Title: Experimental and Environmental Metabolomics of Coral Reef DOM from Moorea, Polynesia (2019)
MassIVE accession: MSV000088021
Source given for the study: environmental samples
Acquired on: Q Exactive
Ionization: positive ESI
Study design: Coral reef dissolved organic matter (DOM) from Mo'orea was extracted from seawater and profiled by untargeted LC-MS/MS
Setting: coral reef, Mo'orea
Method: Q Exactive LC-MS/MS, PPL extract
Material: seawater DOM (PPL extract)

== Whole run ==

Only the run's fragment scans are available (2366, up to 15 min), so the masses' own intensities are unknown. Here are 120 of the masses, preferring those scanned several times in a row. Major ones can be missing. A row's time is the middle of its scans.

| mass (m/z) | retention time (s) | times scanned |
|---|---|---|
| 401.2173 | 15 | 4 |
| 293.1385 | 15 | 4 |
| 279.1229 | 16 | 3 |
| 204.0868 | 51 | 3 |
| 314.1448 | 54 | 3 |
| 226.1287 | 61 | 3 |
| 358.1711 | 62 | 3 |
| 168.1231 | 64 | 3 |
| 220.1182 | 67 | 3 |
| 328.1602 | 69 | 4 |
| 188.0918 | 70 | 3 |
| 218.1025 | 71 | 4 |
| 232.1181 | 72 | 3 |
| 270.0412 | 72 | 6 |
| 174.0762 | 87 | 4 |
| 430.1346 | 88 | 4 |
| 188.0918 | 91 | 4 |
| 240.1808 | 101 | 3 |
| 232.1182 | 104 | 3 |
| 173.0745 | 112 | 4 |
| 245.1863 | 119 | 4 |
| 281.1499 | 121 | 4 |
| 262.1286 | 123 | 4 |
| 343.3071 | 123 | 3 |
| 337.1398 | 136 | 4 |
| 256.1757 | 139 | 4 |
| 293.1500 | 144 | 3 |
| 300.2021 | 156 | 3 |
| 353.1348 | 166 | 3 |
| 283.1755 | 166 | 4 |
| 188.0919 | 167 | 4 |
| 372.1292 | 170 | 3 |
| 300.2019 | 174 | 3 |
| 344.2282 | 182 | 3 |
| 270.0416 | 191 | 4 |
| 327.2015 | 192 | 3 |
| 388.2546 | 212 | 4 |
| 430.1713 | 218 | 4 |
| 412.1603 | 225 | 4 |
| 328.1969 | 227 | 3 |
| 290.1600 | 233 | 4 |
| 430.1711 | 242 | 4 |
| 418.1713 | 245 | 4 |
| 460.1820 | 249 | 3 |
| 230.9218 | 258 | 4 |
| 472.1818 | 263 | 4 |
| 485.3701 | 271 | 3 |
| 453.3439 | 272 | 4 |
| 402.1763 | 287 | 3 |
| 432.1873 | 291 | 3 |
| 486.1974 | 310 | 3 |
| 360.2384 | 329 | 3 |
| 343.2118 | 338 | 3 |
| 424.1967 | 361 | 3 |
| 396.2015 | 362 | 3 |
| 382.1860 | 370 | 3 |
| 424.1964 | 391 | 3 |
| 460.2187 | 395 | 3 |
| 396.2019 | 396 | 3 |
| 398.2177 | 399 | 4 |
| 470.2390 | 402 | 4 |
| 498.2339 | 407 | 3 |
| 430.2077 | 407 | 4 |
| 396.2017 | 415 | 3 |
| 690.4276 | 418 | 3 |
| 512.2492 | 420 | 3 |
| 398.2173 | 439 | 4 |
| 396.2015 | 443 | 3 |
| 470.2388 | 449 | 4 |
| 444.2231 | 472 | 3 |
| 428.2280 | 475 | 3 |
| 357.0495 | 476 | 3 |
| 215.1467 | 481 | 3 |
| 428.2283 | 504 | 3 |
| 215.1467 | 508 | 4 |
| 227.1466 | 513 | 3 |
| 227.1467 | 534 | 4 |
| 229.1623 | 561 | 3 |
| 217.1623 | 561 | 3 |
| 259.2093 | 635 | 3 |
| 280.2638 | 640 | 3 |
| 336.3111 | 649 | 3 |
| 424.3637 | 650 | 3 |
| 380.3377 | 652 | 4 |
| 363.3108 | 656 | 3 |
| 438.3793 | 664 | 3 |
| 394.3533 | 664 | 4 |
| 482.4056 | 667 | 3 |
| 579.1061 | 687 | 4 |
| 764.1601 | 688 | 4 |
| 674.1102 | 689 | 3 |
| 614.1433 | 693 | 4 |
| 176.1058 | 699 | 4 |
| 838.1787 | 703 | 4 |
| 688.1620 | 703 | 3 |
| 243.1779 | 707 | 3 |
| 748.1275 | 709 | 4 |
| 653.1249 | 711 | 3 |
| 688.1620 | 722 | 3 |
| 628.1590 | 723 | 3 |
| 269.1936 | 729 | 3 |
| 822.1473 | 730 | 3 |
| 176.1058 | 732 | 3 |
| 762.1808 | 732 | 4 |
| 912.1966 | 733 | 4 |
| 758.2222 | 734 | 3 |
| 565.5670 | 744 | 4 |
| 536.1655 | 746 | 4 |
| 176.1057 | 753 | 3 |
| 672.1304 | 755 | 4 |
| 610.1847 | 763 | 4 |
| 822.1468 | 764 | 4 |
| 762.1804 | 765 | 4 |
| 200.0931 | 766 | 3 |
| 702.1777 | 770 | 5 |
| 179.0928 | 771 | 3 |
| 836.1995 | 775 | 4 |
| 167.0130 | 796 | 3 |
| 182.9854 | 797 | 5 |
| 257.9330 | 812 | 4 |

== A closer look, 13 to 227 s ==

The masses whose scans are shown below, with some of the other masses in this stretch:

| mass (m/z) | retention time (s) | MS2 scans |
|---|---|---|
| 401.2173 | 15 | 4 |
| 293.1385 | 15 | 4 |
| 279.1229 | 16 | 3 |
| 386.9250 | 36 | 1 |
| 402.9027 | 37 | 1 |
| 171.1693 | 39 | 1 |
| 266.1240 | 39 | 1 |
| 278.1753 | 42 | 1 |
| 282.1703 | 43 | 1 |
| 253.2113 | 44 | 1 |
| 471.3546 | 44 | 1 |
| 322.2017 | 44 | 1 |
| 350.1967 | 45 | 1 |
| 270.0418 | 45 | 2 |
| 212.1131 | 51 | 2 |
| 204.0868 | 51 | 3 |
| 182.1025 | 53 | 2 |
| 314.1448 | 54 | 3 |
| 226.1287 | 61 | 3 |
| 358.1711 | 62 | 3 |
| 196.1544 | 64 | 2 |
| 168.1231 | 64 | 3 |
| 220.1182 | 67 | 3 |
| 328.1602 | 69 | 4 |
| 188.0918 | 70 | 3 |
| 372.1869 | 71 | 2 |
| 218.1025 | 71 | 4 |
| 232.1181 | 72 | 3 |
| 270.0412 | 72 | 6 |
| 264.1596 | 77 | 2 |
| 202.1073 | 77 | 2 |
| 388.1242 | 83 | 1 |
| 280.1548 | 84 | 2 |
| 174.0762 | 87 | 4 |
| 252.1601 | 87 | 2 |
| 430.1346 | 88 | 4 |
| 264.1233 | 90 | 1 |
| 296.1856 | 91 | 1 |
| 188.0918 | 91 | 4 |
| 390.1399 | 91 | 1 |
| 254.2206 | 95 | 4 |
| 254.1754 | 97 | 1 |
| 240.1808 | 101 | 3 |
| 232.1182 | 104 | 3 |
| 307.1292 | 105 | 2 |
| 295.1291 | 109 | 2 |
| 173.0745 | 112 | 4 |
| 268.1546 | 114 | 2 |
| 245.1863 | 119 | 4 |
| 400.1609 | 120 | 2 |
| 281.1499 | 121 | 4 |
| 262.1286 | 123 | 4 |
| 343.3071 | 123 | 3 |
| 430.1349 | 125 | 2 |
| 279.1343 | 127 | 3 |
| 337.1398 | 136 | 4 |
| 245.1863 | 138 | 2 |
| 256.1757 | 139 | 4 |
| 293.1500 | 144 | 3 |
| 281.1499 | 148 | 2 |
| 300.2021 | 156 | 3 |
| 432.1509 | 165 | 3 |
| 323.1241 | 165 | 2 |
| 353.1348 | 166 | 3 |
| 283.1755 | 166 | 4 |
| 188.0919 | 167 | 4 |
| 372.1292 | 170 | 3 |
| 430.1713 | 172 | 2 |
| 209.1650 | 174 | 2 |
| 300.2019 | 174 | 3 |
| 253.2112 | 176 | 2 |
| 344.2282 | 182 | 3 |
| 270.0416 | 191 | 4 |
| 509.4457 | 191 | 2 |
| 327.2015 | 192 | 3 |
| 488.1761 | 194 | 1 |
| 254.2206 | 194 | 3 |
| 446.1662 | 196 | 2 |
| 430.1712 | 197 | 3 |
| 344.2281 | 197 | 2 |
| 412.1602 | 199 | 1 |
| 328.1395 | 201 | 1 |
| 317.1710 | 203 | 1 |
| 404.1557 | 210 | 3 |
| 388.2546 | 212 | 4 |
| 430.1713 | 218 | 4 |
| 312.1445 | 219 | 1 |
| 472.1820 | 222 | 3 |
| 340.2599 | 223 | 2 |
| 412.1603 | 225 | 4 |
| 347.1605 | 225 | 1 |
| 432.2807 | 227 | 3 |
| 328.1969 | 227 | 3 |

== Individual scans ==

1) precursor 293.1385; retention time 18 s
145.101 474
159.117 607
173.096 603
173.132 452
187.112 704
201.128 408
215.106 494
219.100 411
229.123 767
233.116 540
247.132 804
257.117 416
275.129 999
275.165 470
Neutral losses: H2O to 275.129, 2 H2O to 257.117, CH2O2 to 247.132, CH2O2 + H2O to 229.123. Small ions: 173.132 C13H17+, 159.117 C12H15+, 145.101 C11H13+. No confident formula. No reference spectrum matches.

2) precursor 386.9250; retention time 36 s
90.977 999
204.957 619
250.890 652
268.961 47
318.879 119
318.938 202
Reads as inorganic or metal-containing ion.

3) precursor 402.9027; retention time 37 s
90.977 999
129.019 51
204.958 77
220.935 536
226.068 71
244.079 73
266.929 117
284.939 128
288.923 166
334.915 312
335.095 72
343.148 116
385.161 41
Reads as inorganic or metal-containing ion.

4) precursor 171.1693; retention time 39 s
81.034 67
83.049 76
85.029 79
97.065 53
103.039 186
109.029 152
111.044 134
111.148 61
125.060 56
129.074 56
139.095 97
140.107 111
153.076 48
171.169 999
Neutral losses: C2H4O2 to 111.148. No confident formula. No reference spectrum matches.

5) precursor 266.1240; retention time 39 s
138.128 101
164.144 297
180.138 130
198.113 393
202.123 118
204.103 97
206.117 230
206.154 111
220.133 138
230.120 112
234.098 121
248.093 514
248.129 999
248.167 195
Ion formula C10H20NO7+; adduct and structure open. A better scan would help confirm this.

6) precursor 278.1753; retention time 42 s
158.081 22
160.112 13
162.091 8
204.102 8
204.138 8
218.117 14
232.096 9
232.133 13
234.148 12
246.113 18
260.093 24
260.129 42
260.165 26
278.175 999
Tentative composition C16H24NO3+.
Peak formulas, by exact mass:
- 278.175: precursor
- 260.165: C16H22NO2+ loss of H2O
- 234.148: C14H20NO2+ loss of C2H4O
- 232.133: C14H18NO2+ loss of C2H6O
- 218.117: C13H16NO2+ loss of C3H8O
- 204.138: C13H18NO+ loss of C3H6O2
- 204.102: C12H14NO2+ loss of C4H10O
- 162.091: C10H12NO+
- 160.112: C11H14N+
- 158.081: C7H12NO3+

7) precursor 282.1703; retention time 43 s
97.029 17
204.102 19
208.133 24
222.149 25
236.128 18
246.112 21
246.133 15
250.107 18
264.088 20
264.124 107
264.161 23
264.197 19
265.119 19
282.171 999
Tentative composition C15H24NO4+.

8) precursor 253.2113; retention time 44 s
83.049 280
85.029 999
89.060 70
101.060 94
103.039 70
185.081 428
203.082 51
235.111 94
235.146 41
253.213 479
No confident formula. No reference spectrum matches.

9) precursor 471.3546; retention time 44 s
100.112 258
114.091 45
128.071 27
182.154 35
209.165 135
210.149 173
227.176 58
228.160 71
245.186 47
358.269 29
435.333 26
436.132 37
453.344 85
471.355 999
Tentatively NCCCCCCNC(=O)CCCCC(=O)NCCCCCCNC(=O)CCCCC(=O)O or a related isomer (C24H46N4O5, [M+H]+).
Peak formulas, by exact mass:
- 471.355: precursor
- 453.344: C24H45N4O4+ loss of H2O
- 435.333: C24H43N4O3+ loss of 2 H2O
- 358.269: C18H36N3O4+
- 245.186: C12H25N2O3+
- 228.160: C12H22NO3+
- 227.176: C12H23N2O2+
- 210.149: C12H20NO2+
- 209.165: C12H21N2O+
- 182.154: C11H20NO+
- 128.071: C6H10NO2+
- 114.091: C6H12NO+
- 100.112: C6H14N+
Possible structures for C24H46N4O5 [M+H]+ (probability):
- NCCCCCCNC(=O)CCCCC(=O)NCCCCCCNC(=O)CCCCC(=O)O: 22%
- not listed: 78%

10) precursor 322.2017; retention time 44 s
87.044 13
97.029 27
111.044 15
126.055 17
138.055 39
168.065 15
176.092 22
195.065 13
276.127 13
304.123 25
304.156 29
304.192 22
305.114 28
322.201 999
Tentative composition C18H28NO4+.
Peak formulas, by exact mass:
- 322.201: precursor
- 304.192: C18H26NO3+ loss of H2O
- 195.065: C10H11O4+
- 176.092: C7H14NO4+
- 168.065: C8H10NO3+
- 138.055: C7H8NO2+
- 126.055: C6H8NO2+
- 111.044: C6H7O2+
- 97.029: C5H5O2+
- 87.044: C4H7O2+

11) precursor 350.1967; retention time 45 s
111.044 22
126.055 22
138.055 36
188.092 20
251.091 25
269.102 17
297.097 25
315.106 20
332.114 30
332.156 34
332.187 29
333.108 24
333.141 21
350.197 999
Ion C19H28NO5+, likely [M+H]+ of C19H27NO5; structure open. A better scan would help confirm this.
Peak formulas, by exact mass:
- 350.197: precursor
- 332.187: C19H26NO4+ loss of H2O
- 251.091: C13H15O5+ loss of C6H13N
- 188.092: C8H14NO4+
- 138.055: C7H8NO2+
- 126.055: C6H8NO2+
- 111.044: C6H7O2+

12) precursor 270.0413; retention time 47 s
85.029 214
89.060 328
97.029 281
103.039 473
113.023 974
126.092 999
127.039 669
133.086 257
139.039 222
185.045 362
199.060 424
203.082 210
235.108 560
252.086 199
Small ions: 127.039 C6H7O3+, 113.023 C5H5O3+, 103.039 C4H7O3+, 97.029 C5H5O2+, 89.060 C4H9O2+, 85.029 C4H5O2+. Possible markers: 89.060 (polyethylene glycol unit). No confident formula. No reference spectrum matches.

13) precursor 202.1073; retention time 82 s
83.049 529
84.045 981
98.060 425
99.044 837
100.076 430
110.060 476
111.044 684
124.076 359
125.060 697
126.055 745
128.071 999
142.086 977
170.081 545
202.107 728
Ion formula C9H16NO4+; adduct and structure open.
Peak formulas, by exact mass:
- 202.107: precursor
- 170.081: C8H12NO3+ loss of CH4O
- 142.086: C7H12NO2+ loss of C2H4O2
- 128.071: C6H10NO2+ loss of C3H6O2
- 126.055: C6H8NO2+ loss of C3H8O2
- 125.060: C7H9O2+ loss of C2H7NO2
- 124.076: C7H10NO+ loss of C2H6O3
- 111.044: C6H7O2+ loss of C3H9NO2
- 110.060: C6H8NO+ loss of C3H8O3
- 100.076: C5H10NO+
- 99.044: C5H7O2+
- 98.060: C5H8NO+
- 84.045: C4H6NO+
- 83.049: C5H7O+

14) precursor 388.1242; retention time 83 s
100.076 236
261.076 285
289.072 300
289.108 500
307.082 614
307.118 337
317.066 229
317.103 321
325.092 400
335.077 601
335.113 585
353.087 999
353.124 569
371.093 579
Ion formula C16H22NO10+; adduct and structure open.
Peak formulas, by exact mass:
- 353.087: C16H17O9+ loss of H2O + NH3
- 335.077: C16H15O8+ loss of 2 H2O + NH3
- 325.092: C15H17O8+ loss of CH5NO2
- 317.066: C16H13O7+
- 307.082: C15H15O7+
- 289.072: C15H13O6+
- 261.076: C14H13O5+

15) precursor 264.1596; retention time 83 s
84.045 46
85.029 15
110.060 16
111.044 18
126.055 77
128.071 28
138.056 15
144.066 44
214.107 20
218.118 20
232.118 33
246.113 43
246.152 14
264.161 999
Ion formula C15H22NO3+; adduct and structure open.
Peak formulas, by exact mass:
- 264.161: precursor
- 218.118: C13H16NO2+ loss of C2H6O
- 144.066: C6H10NO3+
- 138.056: C7H8NO2+
- 128.071: C6H10NO2+
- 126.055: C6H8NO2+
- 111.044: C6H7O2+
- 110.060: C6H8NO+
- 85.029: C4H5O2+
- 84.045: C4H6NO+

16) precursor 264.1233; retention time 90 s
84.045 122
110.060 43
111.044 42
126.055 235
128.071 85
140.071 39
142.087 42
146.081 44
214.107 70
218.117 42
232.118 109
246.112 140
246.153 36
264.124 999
Ion C14H18NO4+, likely [M+H]+ of C14H17NO4; structure open.
Peak formulas, by exact mass:
- 264.124: precursor
- 246.112: C14H16NO3+ loss of H2O
- 218.117: C13H16NO2+ loss of CH2O2
- 214.107: C10H16NO4+ loss of C4H2
- 146.081: C6H12NO3+
- 142.087: C7H12NO2+
- 140.071: C7H10NO2+
- 128.071: C6H10NO2+
- 126.055: C6H8NO2+
- 111.044: C6H7O2+
- 110.060: C6H8NO+
- 84.045: C4H6NO+

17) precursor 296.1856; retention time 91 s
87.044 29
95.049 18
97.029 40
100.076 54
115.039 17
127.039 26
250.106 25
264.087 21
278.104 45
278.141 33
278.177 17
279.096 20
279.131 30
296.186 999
Ion formula C16H26NO4+; adduct and structure open.
Peak formulas, by exact mass:
- 296.186: precursor
- 278.177: C16H24NO3+ loss of H2O
- 127.039: C6H7O3+
- 115.039: C5H7O3+
- 100.076: C5H10NO+
- 97.029: C5H5O2+
- 95.049: C6H7O+
- 87.044: C4H7O2+

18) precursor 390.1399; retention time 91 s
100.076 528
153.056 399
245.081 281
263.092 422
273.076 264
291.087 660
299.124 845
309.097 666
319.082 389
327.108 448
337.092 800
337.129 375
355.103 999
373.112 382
Ion formula C16H24NO10+; adduct and structure open.
Peak formulas, by exact mass:
- 373.112: C16H21O10+ loss of NH3
- 355.103: C16H19O9+ loss of H2O + NH3
- 337.092: C16H17O8+ loss of 2 H2O + NH3
- 327.108: C15H19O8+ loss of CH5NO2
- 319.082: C16H15O7+
- 309.097: C15H17O7+
- 291.087: C15H15O6+
- 273.076: C15H13O5+
- 263.092: C14H15O5+
- 245.081: C14H13O4+
- 153.056: C8H9O3+

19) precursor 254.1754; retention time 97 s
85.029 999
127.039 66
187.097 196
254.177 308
Tentative composition C14H24NO3+.
Peak formulas, by exact mass:
- 254.177: precursor
- 127.039: C6H7O3+
- 85.029: C4H5O2+

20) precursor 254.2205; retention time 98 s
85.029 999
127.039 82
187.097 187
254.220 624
No confident formula. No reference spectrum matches.

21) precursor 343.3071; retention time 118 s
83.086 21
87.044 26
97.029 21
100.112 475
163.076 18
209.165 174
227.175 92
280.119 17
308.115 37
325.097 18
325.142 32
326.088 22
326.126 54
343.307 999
Tentatively N,N'-bis(6-aminohexyl)hexanediamide, NCCCCCCNC(=O)CCCCC(=O)NCCCCCCN or a related isomer (C18H38N4O2, [M+H]+).
Peak formulas, by exact mass:
- 343.307: precursor
- 227.175: C12H23N2O2+
- 100.112: C6H14N+
- 97.029: C5H5O2+
- 87.044: C4H7O2+
- 83.086: C6H11+
Possible structures for C18H38N4O2 [M+H]+ (probability):
- N,N'-bis(6-aminohexyl)hexanediamide, NCCCCCCNC(=O)CCCCC(=O)NCCCCCCN: 35%
- not listed: 65%

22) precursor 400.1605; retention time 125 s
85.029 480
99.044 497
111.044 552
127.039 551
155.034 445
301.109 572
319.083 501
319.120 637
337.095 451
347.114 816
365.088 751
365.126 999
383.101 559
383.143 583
Ion formula C18H26NO9+; adduct and structure open.
Peak formulas, by exact mass:
- 301.109: C17H17O5+
- 155.034: C7H7O4+
- 127.039: C6H7O3+
- 111.044: C6H7O2+
- 99.044: C5H7O2+
- 85.029: C4H5O2+

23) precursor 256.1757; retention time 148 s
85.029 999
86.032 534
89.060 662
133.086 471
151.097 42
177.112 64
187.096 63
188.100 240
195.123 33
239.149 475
Tentative composition C10H26NO6+. Another ion of the same compound would help confirm this.
Peak formulas, by exact mass:
- 239.149: C10H23O6+ loss of NH3
- 177.112: C8H17O4+
- 151.097: C6H15O4+
- 133.086: C6H13O3+
- 89.060: C4H9O2+
- 85.029: C4H5O2+

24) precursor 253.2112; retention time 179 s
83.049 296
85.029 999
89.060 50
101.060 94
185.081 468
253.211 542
No confident formula. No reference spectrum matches.

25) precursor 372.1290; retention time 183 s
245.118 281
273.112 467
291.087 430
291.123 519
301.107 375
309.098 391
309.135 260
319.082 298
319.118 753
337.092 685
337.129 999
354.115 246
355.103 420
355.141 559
Ion formula C16H22NO9+; adduct and structure open.
Peak formulas, by exact mass:
- 355.103: C16H19O9+ loss of NH3
- 337.092: C16H17O8+ loss of H2O + NH3
- 319.082: C16H15O7+ loss of 2 H2O + NH3
- 309.098: C15H17O7+ loss of CH5NO2
- 291.087: C15H15O6+
- 245.118: C15H17O3+

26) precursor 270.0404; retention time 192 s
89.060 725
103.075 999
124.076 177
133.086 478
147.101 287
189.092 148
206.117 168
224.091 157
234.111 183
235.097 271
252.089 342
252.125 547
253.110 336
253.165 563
Small ions: 89.060 C4H9O2+. Possible markers: 89.060 (polyethylene glycol unit). No confident formula. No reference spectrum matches.

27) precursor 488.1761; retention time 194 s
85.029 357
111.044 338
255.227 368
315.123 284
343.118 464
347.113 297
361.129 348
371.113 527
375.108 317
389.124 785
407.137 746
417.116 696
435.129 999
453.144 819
Ion formula C21H30NO12+; adduct and structure open.
Peak formulas, by exact mass:
- 435.129: C21H23O10+ loss of 2 H2O + NH3
- 389.124: C20H21O8+
- 375.108: C19H19O8+
- 371.113: C20H19O7+
- 361.129: C19H21O7+
- 347.113: C18H19O7+
- 343.118: C19H19O6+
- 315.123: C18H19O5+
- 111.044: C6H7O2+
- 85.029: C4H5O2+

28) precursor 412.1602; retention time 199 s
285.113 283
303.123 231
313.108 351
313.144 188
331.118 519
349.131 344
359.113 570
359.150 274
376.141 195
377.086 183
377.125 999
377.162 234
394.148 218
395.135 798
Ion formula C19H26NO9+; adduct and structure open.
Peak formulas, by exact mass:
- 395.135: C19H23O9+ loss of NH3
- 394.148: C19H24NO8+ loss of H2O
- 377.125: C19H21O8+ loss of H2O + NH3
- 376.141: C19H22NO7+ loss of 2 H2O
- 359.113: C19H19O7+ loss of 2 H2O + NH3
- 331.118: C18H19O6+
- 313.108: C18H17O5+
- 303.123: C17H19O5+
- 285.113: C17H17O4+

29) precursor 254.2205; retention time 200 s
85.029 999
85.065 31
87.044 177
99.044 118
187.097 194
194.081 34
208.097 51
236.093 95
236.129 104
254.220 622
No confident formula. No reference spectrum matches.

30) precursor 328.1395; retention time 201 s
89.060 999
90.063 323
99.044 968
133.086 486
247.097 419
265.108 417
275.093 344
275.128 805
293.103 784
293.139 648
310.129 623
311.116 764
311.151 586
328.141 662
Ion formula C15H22NO7+; adduct and structure open.
Peak formulas, by exact mass:
- 328.141: precursor
- 310.129: C15H20NO6+ loss of H2O
- 293.103: C15H17O6+ loss of H2O + NH3
- 275.093: C15H15O5+ loss of 2 H2O + NH3
- 265.108: C14H17O5+ loss of CH5NO2
- 247.097: C14H15O4+
- 133.086: C6H13O3+
- 99.044: C5H7O2+
- 89.060: C4H9O2+

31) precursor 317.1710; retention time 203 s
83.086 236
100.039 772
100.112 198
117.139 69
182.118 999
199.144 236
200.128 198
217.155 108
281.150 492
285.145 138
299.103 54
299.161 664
Likely O=C(O)CCC(=O)NCCCCCCNC(=O)CCC(=O)O (C14H24N2O6, [M+H]+). Likely class: Carboxylic acids and derivatives.
Peak formulas, by exact mass:
- 299.161: C14H23N2O5+ loss of H2O
- 285.145: C13H21N2O5+ loss of CH4O
- 281.150: C14H21N2O4+ loss of 2 H2O
- 217.155: C10H21N2O3+ from *NCCCCCCNC(=O)CCC(=O)O
- 200.128: C10H18NO3+ from *CCCCCCNC(=O)CCC(=O)O
- 199.144: C10H19N2O2+
- 182.118: C10H16NO2+
- 117.139: C6H17N2+
- 100.112: C6H14N+
- 100.039: C4H6NO2+
- 83.086: C6H11+
Possible structures for C14H24N2O6 [M+H]+ (probability):
- O=C(O)CCC(=O)NCCCCCCNC(=O)CCC(=O)O: 71%
- not listed: 29%

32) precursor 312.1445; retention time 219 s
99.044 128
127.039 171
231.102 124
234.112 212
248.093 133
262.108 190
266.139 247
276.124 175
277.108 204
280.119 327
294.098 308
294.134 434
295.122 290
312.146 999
Ion C15H22NO6+, likely [M+H]+ of C15H21NO6; structure open.
Peak formulas, by exact mass:
- 312.146: precursor
- 294.134: C15H20NO5+ loss of H2O
- 280.119: C14H18NO5+ loss of CH4O
- 277.108: C15H17O5+ loss of H2O + NH3
- 276.124: C15H18NO4+ loss of 2 H2O
- 266.139: C14H20NO4+ loss of CH2O2
- 262.108: C14H16NO4+
- 248.093: C13H14NO4+
- 234.112: C13H16NO3+ loss of C2H6O3
- 231.102: C14H15O3+
- 127.039: C6H7O3+
- 99.044: C5H7O2+
Possible structures for C15H21NO6 [M+H]+ (probability):
- Domoic acid, CC(=CC=CC(C)C(=O)O)C1CNC(C(=O)O)C1CC(=O)O: 20%
- not listed: 80%

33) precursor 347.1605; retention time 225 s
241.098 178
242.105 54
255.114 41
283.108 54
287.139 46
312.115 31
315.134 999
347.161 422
Tentatively COc1cc(-c2nc3c(n2O)C(=O)CC(C)(C)C3)cc(OC)c1OC or a related isomer (C18H22N2O5, [M+H]+).
Peak formulas, by exact mass:
- 347.161: precursor
- 315.134: C17H19N2O4+ loss of CH4O
- 287.139: C16H19N2O3+ loss of C2H4O2
- 283.108: C16H15N2O3+
- 255.114: C15H15N2O2+ loss of C3H8O3
- 241.098: C14H13N2O2+

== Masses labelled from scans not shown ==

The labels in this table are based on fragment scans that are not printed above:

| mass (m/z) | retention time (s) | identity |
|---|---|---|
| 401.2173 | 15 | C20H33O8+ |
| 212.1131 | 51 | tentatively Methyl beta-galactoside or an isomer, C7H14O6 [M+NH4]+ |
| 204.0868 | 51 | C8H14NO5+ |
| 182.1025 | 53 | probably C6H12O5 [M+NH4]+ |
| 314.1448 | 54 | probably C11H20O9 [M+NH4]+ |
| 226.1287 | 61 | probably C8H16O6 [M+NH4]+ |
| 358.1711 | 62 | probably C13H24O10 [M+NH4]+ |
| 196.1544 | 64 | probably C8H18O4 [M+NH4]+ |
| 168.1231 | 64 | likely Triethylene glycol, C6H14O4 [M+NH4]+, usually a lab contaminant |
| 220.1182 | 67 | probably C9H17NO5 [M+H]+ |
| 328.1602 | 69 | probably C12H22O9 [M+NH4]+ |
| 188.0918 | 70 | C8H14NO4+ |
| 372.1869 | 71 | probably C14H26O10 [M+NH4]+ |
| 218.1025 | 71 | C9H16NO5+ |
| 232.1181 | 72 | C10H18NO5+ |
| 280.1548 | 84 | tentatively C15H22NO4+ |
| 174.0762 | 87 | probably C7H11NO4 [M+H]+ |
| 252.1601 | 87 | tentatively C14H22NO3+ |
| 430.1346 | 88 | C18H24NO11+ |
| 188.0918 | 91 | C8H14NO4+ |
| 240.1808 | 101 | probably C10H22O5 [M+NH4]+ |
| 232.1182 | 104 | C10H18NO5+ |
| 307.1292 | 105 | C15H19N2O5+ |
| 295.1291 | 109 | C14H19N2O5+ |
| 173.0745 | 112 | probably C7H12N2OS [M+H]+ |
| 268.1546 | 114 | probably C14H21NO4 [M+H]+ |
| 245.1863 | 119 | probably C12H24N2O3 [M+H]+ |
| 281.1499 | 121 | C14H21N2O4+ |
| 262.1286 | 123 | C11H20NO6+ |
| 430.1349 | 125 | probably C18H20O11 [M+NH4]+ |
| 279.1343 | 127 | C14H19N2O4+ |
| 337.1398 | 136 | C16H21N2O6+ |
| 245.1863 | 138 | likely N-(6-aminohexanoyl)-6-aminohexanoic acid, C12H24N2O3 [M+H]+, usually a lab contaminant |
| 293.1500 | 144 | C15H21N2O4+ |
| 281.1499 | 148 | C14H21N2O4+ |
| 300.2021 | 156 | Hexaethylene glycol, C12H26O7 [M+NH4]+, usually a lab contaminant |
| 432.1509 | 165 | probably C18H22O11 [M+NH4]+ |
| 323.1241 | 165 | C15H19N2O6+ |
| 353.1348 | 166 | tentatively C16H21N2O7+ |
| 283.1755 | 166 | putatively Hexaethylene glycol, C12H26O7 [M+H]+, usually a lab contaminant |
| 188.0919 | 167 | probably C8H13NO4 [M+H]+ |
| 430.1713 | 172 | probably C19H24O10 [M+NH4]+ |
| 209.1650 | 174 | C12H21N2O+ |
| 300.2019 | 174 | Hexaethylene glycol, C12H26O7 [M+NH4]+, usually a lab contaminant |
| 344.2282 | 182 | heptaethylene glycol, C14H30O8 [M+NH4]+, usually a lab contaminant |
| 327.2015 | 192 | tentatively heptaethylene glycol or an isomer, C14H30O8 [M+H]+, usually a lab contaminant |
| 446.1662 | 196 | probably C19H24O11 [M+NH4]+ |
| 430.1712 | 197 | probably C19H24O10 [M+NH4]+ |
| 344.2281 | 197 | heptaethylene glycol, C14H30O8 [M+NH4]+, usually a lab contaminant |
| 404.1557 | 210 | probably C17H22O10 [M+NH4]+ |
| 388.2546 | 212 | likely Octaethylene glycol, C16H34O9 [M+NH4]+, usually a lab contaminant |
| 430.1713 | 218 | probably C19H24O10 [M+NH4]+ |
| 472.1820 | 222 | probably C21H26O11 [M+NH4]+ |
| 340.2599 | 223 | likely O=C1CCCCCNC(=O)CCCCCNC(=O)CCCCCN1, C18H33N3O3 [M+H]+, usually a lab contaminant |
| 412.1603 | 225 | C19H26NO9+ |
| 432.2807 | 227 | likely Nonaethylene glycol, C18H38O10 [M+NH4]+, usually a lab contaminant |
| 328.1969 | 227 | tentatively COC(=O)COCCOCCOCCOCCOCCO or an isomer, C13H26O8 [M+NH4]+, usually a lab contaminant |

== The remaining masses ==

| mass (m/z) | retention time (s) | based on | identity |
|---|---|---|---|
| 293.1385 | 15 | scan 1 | not assigned |
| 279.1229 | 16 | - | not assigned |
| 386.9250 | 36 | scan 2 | probably an inorganic or metal-containing ion |
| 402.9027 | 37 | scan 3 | probably an inorganic or metal-containing ion |
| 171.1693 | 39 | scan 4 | not assigned |
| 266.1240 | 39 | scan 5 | probably C10H20NO7+ |
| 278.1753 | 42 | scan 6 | tentatively C16H24NO3+ |
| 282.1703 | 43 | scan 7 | tentatively C15H24NO4+ |
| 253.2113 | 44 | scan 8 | not assigned |
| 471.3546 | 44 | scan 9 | tentatively NCCCCCCNC(=O)CCCCC(=O)NCCCCCCNC(=O)CCCCC(=O)O or an isomer, C24H46N4O5 [M+H]+, usually a lab contaminant |
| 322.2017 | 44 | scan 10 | tentatively C18H28NO4+ |
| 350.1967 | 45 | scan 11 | probably C19H27NO5 [M+H]+ |
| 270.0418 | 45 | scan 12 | not assigned |
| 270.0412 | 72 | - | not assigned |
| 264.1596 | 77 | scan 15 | C15H22NO3+ |
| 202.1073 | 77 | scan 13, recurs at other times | C9H16NO4+ (perhaps background, or a peak's tail) |
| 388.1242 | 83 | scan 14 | C16H22NO10+ |
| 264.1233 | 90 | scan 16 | probably C14H17NO4 [M+H]+ |
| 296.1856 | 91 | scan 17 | C16H26NO4+ |
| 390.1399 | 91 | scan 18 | C16H24NO10+ |
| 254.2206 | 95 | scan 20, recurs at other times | not assigned (perhaps background, or a peak's tail) |
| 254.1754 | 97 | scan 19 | tentatively C14H24NO3+ |
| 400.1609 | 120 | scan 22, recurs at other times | C18H26NO9+ (perhaps background, or a peak's tail) |
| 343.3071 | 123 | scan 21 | tentatively N,N'-bis(6-aminohexyl)hexanediamide or an isomer, C18H38N4O2 [M+H]+, usually a lab contaminant |
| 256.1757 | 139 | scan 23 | tentatively C10H26NO6+, in a PEG-type series, so probably a contaminant |
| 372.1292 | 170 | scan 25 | C16H22NO9+ |
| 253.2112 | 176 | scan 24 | not assigned |
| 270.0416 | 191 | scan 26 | not assigned |
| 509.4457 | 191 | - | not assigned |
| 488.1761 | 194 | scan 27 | C21H30NO12+ |
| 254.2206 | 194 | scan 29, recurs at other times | not assigned (perhaps background, or a peak's tail) |
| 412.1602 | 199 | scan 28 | C19H26NO9+ |
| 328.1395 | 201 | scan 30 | C15H22NO7+ |
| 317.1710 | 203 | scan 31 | likely O=C(O)CCC(=O)NCCCCCCNC(=O)CCC(=O)O, C14H24N2O6 [M+H]+, usually a lab contaminant |
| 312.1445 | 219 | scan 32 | probably C15H21NO6 [M+H]+ |
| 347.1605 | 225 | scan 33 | tentatively COc1cc(-c2nc3c(n2O)C(=O)CC(C)(C)C3)cc(OC)c1OC or an isomer, C18H22N2O5 [M+H]+ |